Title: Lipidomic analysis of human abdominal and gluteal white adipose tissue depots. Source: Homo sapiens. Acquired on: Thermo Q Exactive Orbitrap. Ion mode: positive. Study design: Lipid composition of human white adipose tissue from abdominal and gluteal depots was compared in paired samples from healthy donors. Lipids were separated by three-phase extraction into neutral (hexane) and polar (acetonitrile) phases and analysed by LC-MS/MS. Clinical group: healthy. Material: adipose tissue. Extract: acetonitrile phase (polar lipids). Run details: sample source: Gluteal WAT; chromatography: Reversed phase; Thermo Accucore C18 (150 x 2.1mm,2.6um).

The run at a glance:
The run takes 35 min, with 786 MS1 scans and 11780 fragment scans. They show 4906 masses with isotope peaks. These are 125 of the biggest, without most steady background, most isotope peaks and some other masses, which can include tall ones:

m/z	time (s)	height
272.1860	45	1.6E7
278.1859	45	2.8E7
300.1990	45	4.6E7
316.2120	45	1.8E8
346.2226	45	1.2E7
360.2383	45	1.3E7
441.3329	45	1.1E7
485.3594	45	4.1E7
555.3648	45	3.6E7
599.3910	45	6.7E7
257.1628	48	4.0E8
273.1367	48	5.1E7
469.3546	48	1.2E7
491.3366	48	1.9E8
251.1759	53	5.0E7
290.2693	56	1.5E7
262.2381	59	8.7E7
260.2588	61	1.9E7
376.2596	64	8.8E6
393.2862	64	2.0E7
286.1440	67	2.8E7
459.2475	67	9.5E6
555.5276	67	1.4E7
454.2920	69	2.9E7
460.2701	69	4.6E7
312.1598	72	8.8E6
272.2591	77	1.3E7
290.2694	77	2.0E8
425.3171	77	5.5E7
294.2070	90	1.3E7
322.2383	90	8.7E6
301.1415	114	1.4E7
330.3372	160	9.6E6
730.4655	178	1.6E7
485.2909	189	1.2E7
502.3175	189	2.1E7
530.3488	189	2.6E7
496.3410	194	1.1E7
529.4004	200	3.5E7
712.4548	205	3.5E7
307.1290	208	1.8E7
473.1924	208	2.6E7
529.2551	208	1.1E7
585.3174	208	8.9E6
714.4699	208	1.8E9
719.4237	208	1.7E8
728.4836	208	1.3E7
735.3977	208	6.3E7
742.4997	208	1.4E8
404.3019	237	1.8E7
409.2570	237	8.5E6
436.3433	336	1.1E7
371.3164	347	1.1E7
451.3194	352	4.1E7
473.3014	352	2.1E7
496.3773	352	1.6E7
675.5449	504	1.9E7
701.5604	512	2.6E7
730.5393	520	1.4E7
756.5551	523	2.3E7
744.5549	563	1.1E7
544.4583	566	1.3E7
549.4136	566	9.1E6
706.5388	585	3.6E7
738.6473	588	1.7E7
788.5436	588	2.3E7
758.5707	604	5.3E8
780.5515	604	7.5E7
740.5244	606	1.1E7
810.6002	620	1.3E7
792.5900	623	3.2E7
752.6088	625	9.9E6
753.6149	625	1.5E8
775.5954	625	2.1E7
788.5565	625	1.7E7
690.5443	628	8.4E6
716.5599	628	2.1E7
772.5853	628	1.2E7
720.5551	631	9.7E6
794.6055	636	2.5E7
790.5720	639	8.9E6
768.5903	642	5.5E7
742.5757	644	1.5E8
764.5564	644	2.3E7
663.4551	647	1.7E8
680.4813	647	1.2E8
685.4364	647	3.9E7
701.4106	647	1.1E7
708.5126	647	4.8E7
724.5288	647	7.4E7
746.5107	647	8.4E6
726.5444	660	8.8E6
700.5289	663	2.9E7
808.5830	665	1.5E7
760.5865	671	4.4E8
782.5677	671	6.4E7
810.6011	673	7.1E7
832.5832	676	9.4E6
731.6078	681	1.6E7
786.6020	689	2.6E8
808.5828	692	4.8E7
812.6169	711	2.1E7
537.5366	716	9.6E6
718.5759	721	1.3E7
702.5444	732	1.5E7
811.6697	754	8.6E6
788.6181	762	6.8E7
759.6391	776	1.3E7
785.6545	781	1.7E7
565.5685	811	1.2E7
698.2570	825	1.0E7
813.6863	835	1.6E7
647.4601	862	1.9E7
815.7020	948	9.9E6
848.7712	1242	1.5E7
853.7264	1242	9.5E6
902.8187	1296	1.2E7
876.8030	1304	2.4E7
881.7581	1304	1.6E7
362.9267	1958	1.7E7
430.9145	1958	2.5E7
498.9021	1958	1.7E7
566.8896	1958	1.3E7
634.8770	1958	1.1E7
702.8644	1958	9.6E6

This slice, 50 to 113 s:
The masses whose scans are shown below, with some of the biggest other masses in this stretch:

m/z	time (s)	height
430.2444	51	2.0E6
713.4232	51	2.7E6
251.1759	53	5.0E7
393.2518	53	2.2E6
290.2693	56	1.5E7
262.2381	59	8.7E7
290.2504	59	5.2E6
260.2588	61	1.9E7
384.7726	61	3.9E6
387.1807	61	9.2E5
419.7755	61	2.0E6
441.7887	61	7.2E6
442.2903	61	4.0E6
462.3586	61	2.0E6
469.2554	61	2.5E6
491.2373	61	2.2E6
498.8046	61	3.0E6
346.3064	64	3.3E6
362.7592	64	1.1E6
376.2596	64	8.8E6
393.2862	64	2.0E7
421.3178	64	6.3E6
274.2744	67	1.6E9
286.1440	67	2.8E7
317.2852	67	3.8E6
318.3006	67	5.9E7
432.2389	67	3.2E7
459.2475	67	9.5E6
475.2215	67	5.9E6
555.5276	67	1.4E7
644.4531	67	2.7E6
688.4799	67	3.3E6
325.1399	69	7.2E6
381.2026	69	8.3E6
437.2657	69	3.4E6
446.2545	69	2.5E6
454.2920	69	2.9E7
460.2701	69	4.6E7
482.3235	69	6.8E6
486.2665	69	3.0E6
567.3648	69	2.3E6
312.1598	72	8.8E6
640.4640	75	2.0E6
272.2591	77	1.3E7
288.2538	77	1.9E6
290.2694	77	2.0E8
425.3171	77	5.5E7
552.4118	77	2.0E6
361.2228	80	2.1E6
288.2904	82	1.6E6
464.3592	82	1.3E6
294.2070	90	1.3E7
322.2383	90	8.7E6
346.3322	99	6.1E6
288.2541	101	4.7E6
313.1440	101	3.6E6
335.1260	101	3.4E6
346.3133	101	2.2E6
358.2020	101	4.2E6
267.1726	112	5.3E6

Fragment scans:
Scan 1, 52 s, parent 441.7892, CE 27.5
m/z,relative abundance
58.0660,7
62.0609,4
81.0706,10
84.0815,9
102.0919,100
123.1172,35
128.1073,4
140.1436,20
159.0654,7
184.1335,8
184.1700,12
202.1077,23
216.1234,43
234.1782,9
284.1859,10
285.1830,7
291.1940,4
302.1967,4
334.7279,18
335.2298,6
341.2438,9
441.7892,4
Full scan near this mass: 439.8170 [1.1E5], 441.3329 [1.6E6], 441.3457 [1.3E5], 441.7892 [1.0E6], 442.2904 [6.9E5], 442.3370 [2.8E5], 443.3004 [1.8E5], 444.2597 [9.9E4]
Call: Likely multiply charged ion. Another ion of the same compound would help confirm this. The spectrum may be mixed.

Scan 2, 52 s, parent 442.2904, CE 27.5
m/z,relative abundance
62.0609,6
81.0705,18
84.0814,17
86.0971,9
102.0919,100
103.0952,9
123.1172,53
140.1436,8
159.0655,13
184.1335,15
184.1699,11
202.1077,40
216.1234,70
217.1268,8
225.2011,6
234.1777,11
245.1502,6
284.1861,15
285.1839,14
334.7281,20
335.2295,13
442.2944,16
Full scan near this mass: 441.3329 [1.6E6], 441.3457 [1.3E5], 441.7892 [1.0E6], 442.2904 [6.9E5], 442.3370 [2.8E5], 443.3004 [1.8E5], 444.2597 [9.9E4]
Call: By mass alone: 140.1436 C9H18N+, 123.1172 C9H15+, 102.0919 C5H12NO+, 86.0971 C5H12N+, 84.0814 C5H10N+, 81.0705 C6H9+. Often a marker: 84.0814 (lysine or pipecolate immonium); isomers are possible. No confident formula. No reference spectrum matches.

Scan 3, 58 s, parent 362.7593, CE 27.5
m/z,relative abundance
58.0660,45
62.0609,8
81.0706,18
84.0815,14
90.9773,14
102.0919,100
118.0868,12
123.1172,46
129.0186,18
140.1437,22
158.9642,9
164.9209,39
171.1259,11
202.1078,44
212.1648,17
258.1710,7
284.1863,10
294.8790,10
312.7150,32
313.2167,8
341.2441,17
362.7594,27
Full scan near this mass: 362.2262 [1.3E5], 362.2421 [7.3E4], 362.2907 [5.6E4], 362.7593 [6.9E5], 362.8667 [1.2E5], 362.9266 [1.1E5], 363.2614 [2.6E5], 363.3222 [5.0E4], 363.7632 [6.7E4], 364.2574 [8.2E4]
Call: Likely multiply charged ion. Another ion of the same compound would help confirm this.

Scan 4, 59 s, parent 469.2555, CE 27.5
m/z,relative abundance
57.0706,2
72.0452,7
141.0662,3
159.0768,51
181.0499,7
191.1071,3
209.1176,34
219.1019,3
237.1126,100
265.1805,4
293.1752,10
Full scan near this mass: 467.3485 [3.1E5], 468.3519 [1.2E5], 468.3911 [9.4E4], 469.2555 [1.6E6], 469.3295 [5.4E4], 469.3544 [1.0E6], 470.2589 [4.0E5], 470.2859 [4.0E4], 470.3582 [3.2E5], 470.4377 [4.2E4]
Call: Candidate ion formulas, none certain: C23H37N2O8+, score 0.84. If right, neutral C23H36N2O8, [M+H]+. Under C23H37N2O8+: fragments: 293.1752 C17H25O4+, 265.1805 C16H25O3+, 237.1126 C13H17O4+, 209.1176 C12H17O3+, 181.0499 C9H9O4+, 159.0768 C6H11N2O3+, 72.0452 C3H6NO+. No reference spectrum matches.

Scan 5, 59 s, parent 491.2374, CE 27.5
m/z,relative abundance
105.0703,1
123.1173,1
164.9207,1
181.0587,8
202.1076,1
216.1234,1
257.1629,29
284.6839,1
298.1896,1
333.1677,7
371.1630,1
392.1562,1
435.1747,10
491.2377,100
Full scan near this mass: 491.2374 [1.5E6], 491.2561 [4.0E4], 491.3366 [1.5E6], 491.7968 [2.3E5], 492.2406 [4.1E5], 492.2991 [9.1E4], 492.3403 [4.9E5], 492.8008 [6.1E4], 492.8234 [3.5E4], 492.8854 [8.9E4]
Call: Precursor loses C4H8 to 435.1747. Candidate ion formulas, none certain: C23H36N2NaO8+, score 0.42. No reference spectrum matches.

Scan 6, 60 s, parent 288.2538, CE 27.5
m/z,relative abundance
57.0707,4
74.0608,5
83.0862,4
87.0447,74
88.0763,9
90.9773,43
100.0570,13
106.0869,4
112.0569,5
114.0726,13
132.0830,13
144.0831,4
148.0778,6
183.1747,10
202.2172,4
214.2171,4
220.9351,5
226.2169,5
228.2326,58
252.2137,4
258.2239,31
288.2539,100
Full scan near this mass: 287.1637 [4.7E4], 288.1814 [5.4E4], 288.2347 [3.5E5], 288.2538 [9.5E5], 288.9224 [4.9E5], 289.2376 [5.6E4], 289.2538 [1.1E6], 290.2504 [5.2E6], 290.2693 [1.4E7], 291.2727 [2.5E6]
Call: Likely formula C16H33NO3 ([M+H]+, ion C16H34NO3+).
Fragment ions:
  m/z 288.2539 C16H34NO3+ precursor
  m/z 228.2326 C14H30NO+
  m/z 226.2169 C14H28NO+
  m/z 214.2171 C13H28NO+
  m/z 202.2172 C12H28NO+
  m/z 183.1747 C12H23O+
  m/z 106.0869 C4H12NO2+
  m/z 88.0763 C4H10NO+
  m/z 87.0447 C4H7O2+
  m/z 83.0862 C6H11+
  m/z 74.0608 C3H8NO+
  m/z 57.0707 C4H9+

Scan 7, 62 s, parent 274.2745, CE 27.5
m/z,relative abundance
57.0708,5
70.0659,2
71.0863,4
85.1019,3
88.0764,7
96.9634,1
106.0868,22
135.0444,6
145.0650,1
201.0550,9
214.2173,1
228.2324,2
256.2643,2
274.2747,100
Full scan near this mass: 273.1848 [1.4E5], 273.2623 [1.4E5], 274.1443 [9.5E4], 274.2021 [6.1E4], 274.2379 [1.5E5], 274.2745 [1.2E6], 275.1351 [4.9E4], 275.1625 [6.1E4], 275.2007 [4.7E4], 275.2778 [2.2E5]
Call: The ion is C16H36NO2+.
Fragment ions:
  m/z 274.2747 C16H36NO2+ precursor
  m/z 256.2643 C16H34NO+
  m/z 228.2324 C14H30NO+
  m/z 214.2173 C13H28NO+
  m/z 106.0868 C4H12NO2+
  m/z 88.0764 C4H10NO+
  m/z 85.1019 C6H13+
  m/z 71.0863 C5H11+
  m/z 70.0659 C4H8N+
  m/z 57.0708 C4H9+

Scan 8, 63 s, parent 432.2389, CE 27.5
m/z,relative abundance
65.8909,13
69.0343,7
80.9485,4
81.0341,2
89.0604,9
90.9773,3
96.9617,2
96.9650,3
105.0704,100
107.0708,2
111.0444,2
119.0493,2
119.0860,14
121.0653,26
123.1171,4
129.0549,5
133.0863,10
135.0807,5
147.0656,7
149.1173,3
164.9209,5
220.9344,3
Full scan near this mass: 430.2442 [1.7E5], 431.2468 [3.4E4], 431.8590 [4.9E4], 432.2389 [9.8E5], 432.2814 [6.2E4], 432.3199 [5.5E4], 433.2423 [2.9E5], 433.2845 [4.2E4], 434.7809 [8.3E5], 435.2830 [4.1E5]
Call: Likely formula C24H30O6 ([M+NH4]+, ion C24H34NO6+).
Chance of each structure for C24H30O6 [M+NH4]+:
  Cc1ccc(C2OC3COC(c4ccc(C(C)C)cc4)OC3C(C(O)CO)O2)cc1 (in silico), p=11%
  none of these, p=89%
Fragment ions:
  m/z 147.0656 C6H11O4+
  m/z 135.0807 C9H11O+
  m/z 129.0549 C6H9O3+
  m/z 123.1171 C9H15+
  m/z 121.0653 C8H9O+
  m/z 119.0860 C9H11+
  m/z 105.0704 C8H9+
  m/z 69.0343 C4H5O+

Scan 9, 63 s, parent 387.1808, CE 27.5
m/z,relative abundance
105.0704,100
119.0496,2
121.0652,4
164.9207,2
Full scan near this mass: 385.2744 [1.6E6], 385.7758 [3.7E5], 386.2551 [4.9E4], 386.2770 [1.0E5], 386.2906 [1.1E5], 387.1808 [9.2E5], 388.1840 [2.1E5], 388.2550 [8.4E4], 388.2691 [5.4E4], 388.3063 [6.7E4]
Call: The ion is C22H27O6+.
Fragment ions:
  m/z 121.0652 C8H9O+
  m/z 105.0704 C8H9+

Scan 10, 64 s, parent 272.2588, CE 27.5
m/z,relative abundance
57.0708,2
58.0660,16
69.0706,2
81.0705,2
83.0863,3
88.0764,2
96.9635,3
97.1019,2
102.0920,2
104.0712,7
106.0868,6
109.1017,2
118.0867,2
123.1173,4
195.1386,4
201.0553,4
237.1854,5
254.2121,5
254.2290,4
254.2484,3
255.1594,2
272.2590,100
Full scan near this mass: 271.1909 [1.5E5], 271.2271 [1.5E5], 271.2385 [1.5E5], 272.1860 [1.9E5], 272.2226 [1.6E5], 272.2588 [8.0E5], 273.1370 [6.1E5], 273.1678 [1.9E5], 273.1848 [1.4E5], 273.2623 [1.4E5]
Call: The ion is C16H34NO2+.
Fragment ions:
  m/z 272.2590 C16H34NO2+ precursor
  m/z 254.2484 C16H32NO+
  m/z 123.1173 C9H15+
  m/z 118.0867 C5H12NO2+
  m/z 109.1017 C8H13+
  m/z 106.0868 C4H12NO2+
  m/z 104.0712 C4H10NO2+
  m/z 102.0920 C5H12NO+
  m/z 97.1019 C7H13+
  m/z 88.0764 C4H10NO+
  m/z 83.0863 C6H11+
  m/z 81.0705 C6H9+
  m/z 69.0706 C5H9+
  m/z 58.0660 C3H8N+
  m/z 57.0708 C4H9+

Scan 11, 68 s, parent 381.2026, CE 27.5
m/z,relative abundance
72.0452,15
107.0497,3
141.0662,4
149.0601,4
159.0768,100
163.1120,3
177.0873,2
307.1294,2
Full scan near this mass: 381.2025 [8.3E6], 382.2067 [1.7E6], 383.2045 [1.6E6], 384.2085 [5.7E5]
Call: Likely formula C19H28N2O6 ([M+H]+, ion C19H29N2O6+).
Fragment ions:
  m/z 159.0768 C6H11N2O3+
  m/z 149.0601 C9H9O2+
  m/z 141.0662 C6H9N2O2+
  m/z 72.0452 C3H6NO+

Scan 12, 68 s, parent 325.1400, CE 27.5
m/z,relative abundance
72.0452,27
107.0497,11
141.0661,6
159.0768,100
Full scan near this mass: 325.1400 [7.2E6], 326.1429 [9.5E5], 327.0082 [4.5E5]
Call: Likely formula C15H20N2O6 ([M+H]+, ion C15H21N2O6+).
Fragment ions:
  m/z 159.0768 C6H11N2O3+
  m/z 141.0661 C6H9N2O2+
  m/z 107.0497 C7H7O+
  m/z 72.0452 C3H6NO+

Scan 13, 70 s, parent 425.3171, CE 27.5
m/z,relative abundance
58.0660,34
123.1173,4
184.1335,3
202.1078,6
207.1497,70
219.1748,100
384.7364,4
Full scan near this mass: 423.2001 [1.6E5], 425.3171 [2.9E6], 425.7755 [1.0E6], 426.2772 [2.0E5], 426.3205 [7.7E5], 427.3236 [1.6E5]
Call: The ion is C27H41N2O2+.
Chance of each structure for C27H40N2O2 [M+H]+:
  CCN(CC(=O)Nc1c(C)cccc1C)Cc1cc(C(C)(C)C)c(O)c(C(C)(C)C)c1 (in silico), p=12%
  none of these, p=88%
Fragment ions:
  m/z 219.1748 C15H23O+
  m/z 207.1497 C12H19N2O+
  m/z 123.1173 C9H15+
  m/z 58.0660 C3H8N+

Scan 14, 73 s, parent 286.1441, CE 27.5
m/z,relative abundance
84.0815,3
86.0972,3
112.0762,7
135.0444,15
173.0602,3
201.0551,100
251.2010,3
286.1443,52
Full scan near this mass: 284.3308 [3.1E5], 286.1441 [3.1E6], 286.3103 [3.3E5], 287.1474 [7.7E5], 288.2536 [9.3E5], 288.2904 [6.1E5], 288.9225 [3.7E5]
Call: Neutral formula C17H19NO3 ([M+H]+); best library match Piperine, SMILES O=C(C=CC=Cc1ccc2c(c1)OCO2)N1CCCCC1. Compound class: Alkaloids and derivatives.
Fragment ions:
  m/z 286.1443 C17H20NO3+ precursor
  m/z 201.0551 C12H9O3+ from *C(=O)C=CC=Cc1ccc2c(c1)OCO2
  m/z 173.0602 C11H9O2+ from *C=CC=Cc1ccc2c(c1)OCO2
  m/z 135.0444 C8H7O2+
  m/z 112.0762 C6H10NO+ from *C(=O)N1CCCCC1
  m/z 86.0972 C5H12N+ from *N1CCCCC1
  m/z 84.0815 C5H10N+ tetrahydropyridinium (piperidine type)

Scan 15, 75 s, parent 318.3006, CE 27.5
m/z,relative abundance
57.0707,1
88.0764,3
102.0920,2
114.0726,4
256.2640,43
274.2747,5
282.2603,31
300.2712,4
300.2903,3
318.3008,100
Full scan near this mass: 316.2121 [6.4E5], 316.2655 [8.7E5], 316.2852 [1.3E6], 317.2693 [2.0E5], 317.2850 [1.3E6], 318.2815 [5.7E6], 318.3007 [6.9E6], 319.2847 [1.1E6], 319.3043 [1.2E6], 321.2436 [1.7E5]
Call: The ion is C18H40NO3+.
Fragment ions:
  m/z 318.3008 C18H40NO3+ precursor
  m/z 300.2903 C18H38NO2+
  m/z 274.2747 C16H36NO2+
  m/z 256.2640 C16H34NO+
  m/z 102.0920 C5H12NO+
  m/z 88.0764 C4H10NO+

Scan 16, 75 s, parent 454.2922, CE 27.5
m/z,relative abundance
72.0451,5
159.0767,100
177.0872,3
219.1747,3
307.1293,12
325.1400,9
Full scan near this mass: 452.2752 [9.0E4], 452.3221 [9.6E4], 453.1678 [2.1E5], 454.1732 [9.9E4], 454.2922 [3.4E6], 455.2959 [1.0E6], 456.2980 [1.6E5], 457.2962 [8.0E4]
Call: Likely formula C23H36N2O6 ([M+NH4]+, ion C23H40N3O6+).
Chance of each structure for C23H36N2O6 [M+NH4]+:
  CC(C)(C)c1cc(CCC(=O)OCCNC(=O)C(=O)NCCO)cc(C(C)(C)C)c1O (in silico), p=23%
  none of these, p=77%
Fragment ions:
  m/z 325.1400 C15H21N2O6+
  m/z 159.0767 C6H11N2O3+
  m/z 72.0451 C3H6NO+

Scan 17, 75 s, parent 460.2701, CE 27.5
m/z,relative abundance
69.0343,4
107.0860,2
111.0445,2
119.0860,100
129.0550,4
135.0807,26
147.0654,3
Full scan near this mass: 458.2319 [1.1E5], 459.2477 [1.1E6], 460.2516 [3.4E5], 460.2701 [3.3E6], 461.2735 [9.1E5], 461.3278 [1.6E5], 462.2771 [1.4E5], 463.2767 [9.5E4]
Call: Level 4: C26H38NO6+.
Fragment ions:
  m/z 135.0807 C9H11O+
  m/z 129.0550 C6H9O3+
  m/z 119.0860 C9H11+

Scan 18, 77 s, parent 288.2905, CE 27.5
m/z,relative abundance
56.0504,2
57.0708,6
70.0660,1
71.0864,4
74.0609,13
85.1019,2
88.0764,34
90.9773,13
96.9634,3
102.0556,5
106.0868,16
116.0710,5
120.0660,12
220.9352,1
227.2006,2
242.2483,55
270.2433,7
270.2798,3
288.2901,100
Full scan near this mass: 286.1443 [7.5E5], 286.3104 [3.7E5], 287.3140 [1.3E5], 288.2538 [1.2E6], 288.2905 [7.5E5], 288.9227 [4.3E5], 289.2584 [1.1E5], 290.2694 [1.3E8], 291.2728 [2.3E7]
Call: The ion is C17H38NO2+.
Fragment ions:
  m/z 288.2901 C17H38NO2+ precursor
  m/z 270.2798 C17H36NO+
  m/z 242.2483 C15H32NO+
  m/z 85.1019 C6H13+
  m/z 71.0864 C5H11+
  m/z 57.0708 C4H9+

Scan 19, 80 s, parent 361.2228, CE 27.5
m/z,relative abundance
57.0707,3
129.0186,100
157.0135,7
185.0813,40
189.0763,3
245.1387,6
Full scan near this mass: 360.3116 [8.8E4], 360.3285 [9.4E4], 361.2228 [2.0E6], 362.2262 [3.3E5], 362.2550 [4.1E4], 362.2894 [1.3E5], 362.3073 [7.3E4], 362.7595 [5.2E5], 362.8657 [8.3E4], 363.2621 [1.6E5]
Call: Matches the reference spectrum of Tributyl citrate. Formula C18H32O7, ion [M+H]+, structure CCCCOC(=O)CC(O)(CC(=O)OCCCC)C(=O)OCCCC. Belongs to Organic acids and derivatives > Carboxylic acids and derivatives.
Fragment ions:
  m/z 185.0813 C9H13O4+
  m/z 157.0135 C6H5O5+
  m/z 129.0186 C5H5O4+
  m/z 57.0707 C4H9+ from *CCCC

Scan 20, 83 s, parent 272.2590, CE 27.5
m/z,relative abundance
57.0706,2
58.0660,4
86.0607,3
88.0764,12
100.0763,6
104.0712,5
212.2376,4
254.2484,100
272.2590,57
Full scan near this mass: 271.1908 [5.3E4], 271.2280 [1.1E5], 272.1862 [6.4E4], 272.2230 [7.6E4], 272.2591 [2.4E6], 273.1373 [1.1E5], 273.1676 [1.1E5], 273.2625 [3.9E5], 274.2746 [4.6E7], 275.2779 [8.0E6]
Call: Likely formula C16H33NO2 ([M+H]+, ion C16H34NO2+).
Chance of each structure for C16H33NO2 [M+H]+:
  CCCCCCCCCCCCN1CCOC(O)C1 (in silico), p=11%
  none of these, p=89%
Fragment ions:
  m/z 272.2590 C16H34NO2+ precursor
  m/z 254.2484 C16H32NO+
  m/z 104.0712 C4H10NO2+
  m/z 100.0763 C5H10NO+
  m/z 88.0764 C4H10NO+

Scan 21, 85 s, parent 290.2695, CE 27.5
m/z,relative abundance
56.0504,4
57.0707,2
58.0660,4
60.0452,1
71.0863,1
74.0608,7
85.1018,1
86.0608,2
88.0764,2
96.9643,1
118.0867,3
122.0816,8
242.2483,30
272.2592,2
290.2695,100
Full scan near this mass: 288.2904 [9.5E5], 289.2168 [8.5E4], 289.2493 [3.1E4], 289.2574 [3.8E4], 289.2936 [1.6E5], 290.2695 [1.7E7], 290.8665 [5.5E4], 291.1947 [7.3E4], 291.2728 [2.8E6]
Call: Likely formula C16H35NO3 ([M+H]+, ion C16H36NO3+). Likely class: Organonitrogen compounds.
Chance of each structure for C16H35NO3 [M+H]+:
  N,N-bis(2-hydroxyethyl)dodecan-1-amine oxide, CCCCCCCCCCCC[N+]([O-])(CCO)CCO, p=49%
  none of these, p=51%
Fragment ions:
  m/z 290.2695 C16H36NO3+ precursor
  m/z 272.2592 C16H34NO2+
  m/z 242.2483 C15H32NO+
  m/z 122.0816 C4H12NO3+
  m/z 118.0867 C5H12NO2+
  m/z 88.0764 C4H10NO+
  m/z 86.0608 C4H8NO+
  m/z 74.0608 C3H8NO+
  m/z 58.0660 C3H8N+
  m/z 57.0707 C4H9+
  m/z 56.0504 C3H6N+

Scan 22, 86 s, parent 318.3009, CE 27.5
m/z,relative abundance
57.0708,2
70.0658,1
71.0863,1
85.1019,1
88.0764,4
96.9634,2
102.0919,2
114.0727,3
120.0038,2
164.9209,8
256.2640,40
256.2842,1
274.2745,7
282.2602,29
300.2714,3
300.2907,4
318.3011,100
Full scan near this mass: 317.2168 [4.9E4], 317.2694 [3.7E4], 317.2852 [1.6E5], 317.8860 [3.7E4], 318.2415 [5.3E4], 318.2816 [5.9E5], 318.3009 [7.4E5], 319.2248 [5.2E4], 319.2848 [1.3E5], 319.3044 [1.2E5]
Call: The ion is C18H40NO3+.
Fragment ions:
  m/z 318.3011 C18H40NO3+ precursor
  m/z 300.2907 C18H38NO2+
  m/z 274.2745 C16H36NO2+
  m/z 256.2640 C16H34NO+
  m/z 102.0919 C5H12NO+
  m/z 88.0764 C4H10NO+
  m/z 57.0708 C4H9+

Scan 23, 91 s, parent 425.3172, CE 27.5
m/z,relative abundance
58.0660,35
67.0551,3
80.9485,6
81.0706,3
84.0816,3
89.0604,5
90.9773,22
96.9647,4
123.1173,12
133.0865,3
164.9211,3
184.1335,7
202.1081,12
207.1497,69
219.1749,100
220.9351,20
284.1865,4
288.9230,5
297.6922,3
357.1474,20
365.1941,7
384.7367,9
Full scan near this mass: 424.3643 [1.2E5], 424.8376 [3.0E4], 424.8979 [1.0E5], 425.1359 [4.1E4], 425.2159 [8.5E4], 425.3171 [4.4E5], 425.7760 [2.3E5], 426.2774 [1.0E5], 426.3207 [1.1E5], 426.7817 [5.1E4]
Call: The ion is C27H41N2O2+.
Chance of each structure for C27H40N2O2 [M+H]+:
  CCN(CC(=O)Nc1c(C)cccc1C)Cc1cc(C(C)(C)C)c(O)c(C(C)(C)C)c1 (in silico), p=12%
  none of these, p=88%
Fragment ions:
  m/z 219.1749 C15H23O+
  m/z 207.1497 C12H19N2O+
  m/z 184.1335 C10H18NO2+
  m/z 123.1173 C9H15+
  m/z 58.0660 C3H8N+

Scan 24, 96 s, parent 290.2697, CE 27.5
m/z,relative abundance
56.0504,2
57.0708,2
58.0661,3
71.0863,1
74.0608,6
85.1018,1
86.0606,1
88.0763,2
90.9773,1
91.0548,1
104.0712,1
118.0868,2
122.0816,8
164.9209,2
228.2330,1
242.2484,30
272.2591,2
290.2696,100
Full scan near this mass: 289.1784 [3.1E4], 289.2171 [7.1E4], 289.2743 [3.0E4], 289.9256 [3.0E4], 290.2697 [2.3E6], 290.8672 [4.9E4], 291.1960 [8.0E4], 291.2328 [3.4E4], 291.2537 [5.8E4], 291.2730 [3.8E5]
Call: Likely formula C16H35NO3 ([M+H]+, ion C16H36NO3+). Likely class: Organonitrogen compounds.
Chance of each structure for C16H35NO3 [M+H]+:
  N,N-bis(2-hydroxyethyl)dodecan-1-amine oxide, CCCCCCCCCCCC[N+]([O-])(CCO)CCO, p=49%
  none of these, p=51%
Fragment ions:
  m/z 290.2696 C16H36NO3+ precursor
  m/z 272.2591 C16H34NO2+
  m/z 242.2484 C15H32NO+
  m/z 122.0816 C4H12NO3+
  m/z 118.0868 C5H12NO2+
  m/z 88.0763 C4H10NO+
  m/z 74.0608 C3H8NO+
  m/z 71.0863 C5H11+
  m/z 58.0661 C3H8N+
  m/z 57.0708 C4H9+
  m/z 56.0504 C3H6N+

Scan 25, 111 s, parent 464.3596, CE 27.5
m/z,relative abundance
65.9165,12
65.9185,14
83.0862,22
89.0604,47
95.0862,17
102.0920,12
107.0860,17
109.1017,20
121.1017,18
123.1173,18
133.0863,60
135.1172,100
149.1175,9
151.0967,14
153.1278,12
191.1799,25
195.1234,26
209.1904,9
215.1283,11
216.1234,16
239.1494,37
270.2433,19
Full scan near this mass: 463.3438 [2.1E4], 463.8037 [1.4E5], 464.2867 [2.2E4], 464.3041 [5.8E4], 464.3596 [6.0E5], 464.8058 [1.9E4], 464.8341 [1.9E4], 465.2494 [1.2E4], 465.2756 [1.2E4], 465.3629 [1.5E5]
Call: Tentative composition C24H50NO7+. This spectrum alone may not be enough to confirm it.
Chance of each structure for C24H46O7 [M+NH4]+:
  Tetraethylene glycol di(2-ethylhexanoate), CCCCC(CC)C(=O)OCCOCCOCCOCCOC(=O)C(CC)CCCC, p=48%
  2-[2-[2-(2-octanoyloxyethoxy)ethoxy]ethoxy]ethyl octanoate, CCCCCCCC(=O)OCCOCCOCCOCCOC(=O)CCCCCCC, p=3%
  none of these, p=49%
Fragment ions:
  m/z 270.2433 C16H32NO2+
  m/z 239.1494 C10H23O6+
  m/z 216.1234 C10H18NO4+
  m/z 215.1283 C11H19O4+
  m/z 209.1904 C14H25O+
  m/z 195.1234 C8H19O5+
  m/z 191.1799 C14H23+
  m/z 153.1278 C10H17O+
  m/z 151.0967 C6H15O4+
  m/z 149.1175 C7H17O3+
  m/z 135.1172 C10H15+
  m/z 123.1173 C9H15+
  m/z 121.1017 C9H13+
  m/z 109.1017 C8H13+
  m/z 107.0860 C8H11+
  m/z 95.0862 C7H11+
  m/z 83.0862 C6H11+

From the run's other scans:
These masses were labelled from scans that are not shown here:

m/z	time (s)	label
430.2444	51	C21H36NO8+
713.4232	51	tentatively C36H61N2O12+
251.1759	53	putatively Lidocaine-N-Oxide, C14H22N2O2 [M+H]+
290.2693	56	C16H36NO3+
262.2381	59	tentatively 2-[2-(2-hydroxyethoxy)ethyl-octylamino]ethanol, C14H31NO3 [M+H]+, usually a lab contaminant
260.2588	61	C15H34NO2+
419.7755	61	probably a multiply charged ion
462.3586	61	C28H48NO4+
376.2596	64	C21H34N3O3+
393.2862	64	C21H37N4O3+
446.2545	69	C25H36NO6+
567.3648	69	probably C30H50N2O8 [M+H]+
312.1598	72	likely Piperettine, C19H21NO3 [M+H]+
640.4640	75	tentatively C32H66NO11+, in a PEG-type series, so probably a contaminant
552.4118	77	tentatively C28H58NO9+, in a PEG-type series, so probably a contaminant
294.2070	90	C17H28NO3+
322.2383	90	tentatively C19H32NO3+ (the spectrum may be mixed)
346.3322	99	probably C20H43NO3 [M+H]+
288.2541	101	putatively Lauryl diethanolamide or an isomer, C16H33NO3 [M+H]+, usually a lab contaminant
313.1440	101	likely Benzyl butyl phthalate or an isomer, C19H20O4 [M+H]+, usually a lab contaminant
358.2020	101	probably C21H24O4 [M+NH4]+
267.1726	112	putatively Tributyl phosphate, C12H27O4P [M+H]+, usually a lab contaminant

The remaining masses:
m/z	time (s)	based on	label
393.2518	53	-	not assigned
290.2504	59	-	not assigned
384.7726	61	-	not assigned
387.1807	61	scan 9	C22H27O6+
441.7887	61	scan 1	probably a multiply charged ion
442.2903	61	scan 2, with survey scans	probably an isotope peak of 441.7887
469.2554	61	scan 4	not assigned
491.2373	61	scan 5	not assigned
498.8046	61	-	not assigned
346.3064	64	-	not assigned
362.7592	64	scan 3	probably a multiply charged ion
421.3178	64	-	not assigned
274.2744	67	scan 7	C16H36NO2+
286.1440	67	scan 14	putatively Piperine, C17H19NO3 [M+H]+
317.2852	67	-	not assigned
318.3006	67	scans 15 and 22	C18H40NO3+
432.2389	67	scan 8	probably C24H30O6 [M+NH4]+
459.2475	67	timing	probably [M+Na]+ of the molecule that gives 454.2920 (C23H36N2O6)
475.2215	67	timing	probably [M+K]+ of the molecule that gives 454.2920 (C23H36N2O6)
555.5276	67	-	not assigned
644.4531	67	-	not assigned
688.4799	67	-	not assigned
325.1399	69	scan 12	probably C15H20N2O6 [M+H]+
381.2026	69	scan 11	probably C19H28N2O6 [M+H]+
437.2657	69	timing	probably [M+H]+ of the molecule that gives 454.2920 (C23H36N2O6)
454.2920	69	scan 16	probably C23H36N2O6 [M+NH4]+
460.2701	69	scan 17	C26H38NO6+
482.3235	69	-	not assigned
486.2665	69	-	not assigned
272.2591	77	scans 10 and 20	probably C16H33NO2 [M+H]+
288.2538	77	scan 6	probably C16H33NO3 [M+H]+
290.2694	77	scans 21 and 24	probably C16H35NO3 [M+H]+
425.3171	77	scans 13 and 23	C27H41N2O2+
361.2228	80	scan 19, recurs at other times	putatively Tributyl citrate, C18H32O7 [M+H]+, usually a lab contaminant (perhaps background, or a peak's tail)
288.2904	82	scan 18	C17H38NO2+
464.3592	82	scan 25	tentatively C24H50NO7+, in a PEG-type series, so probably a contaminant
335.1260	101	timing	probably [M+Na]+ of the molecule that gives 313.1440 (likely Benzyl butyl phthalate or an isomer), usually a lab contaminant
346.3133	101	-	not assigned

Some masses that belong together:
- At 69 s, 4 masses probably come from one molecule, C23H36N2O6: 454.2920 [M+NH4]+, 437.2657 [M+H]+, 459.2475 [M+Na]+ and 475.2215 [M+K]+.
- At 101 s, 2 masses probably come from one molecule, likely Benzyl butyl phthalate or an isomer (C19H20O4), usually a lab contaminant: 313.1440 [M+H]+ and 335.1260 [M+Na]+.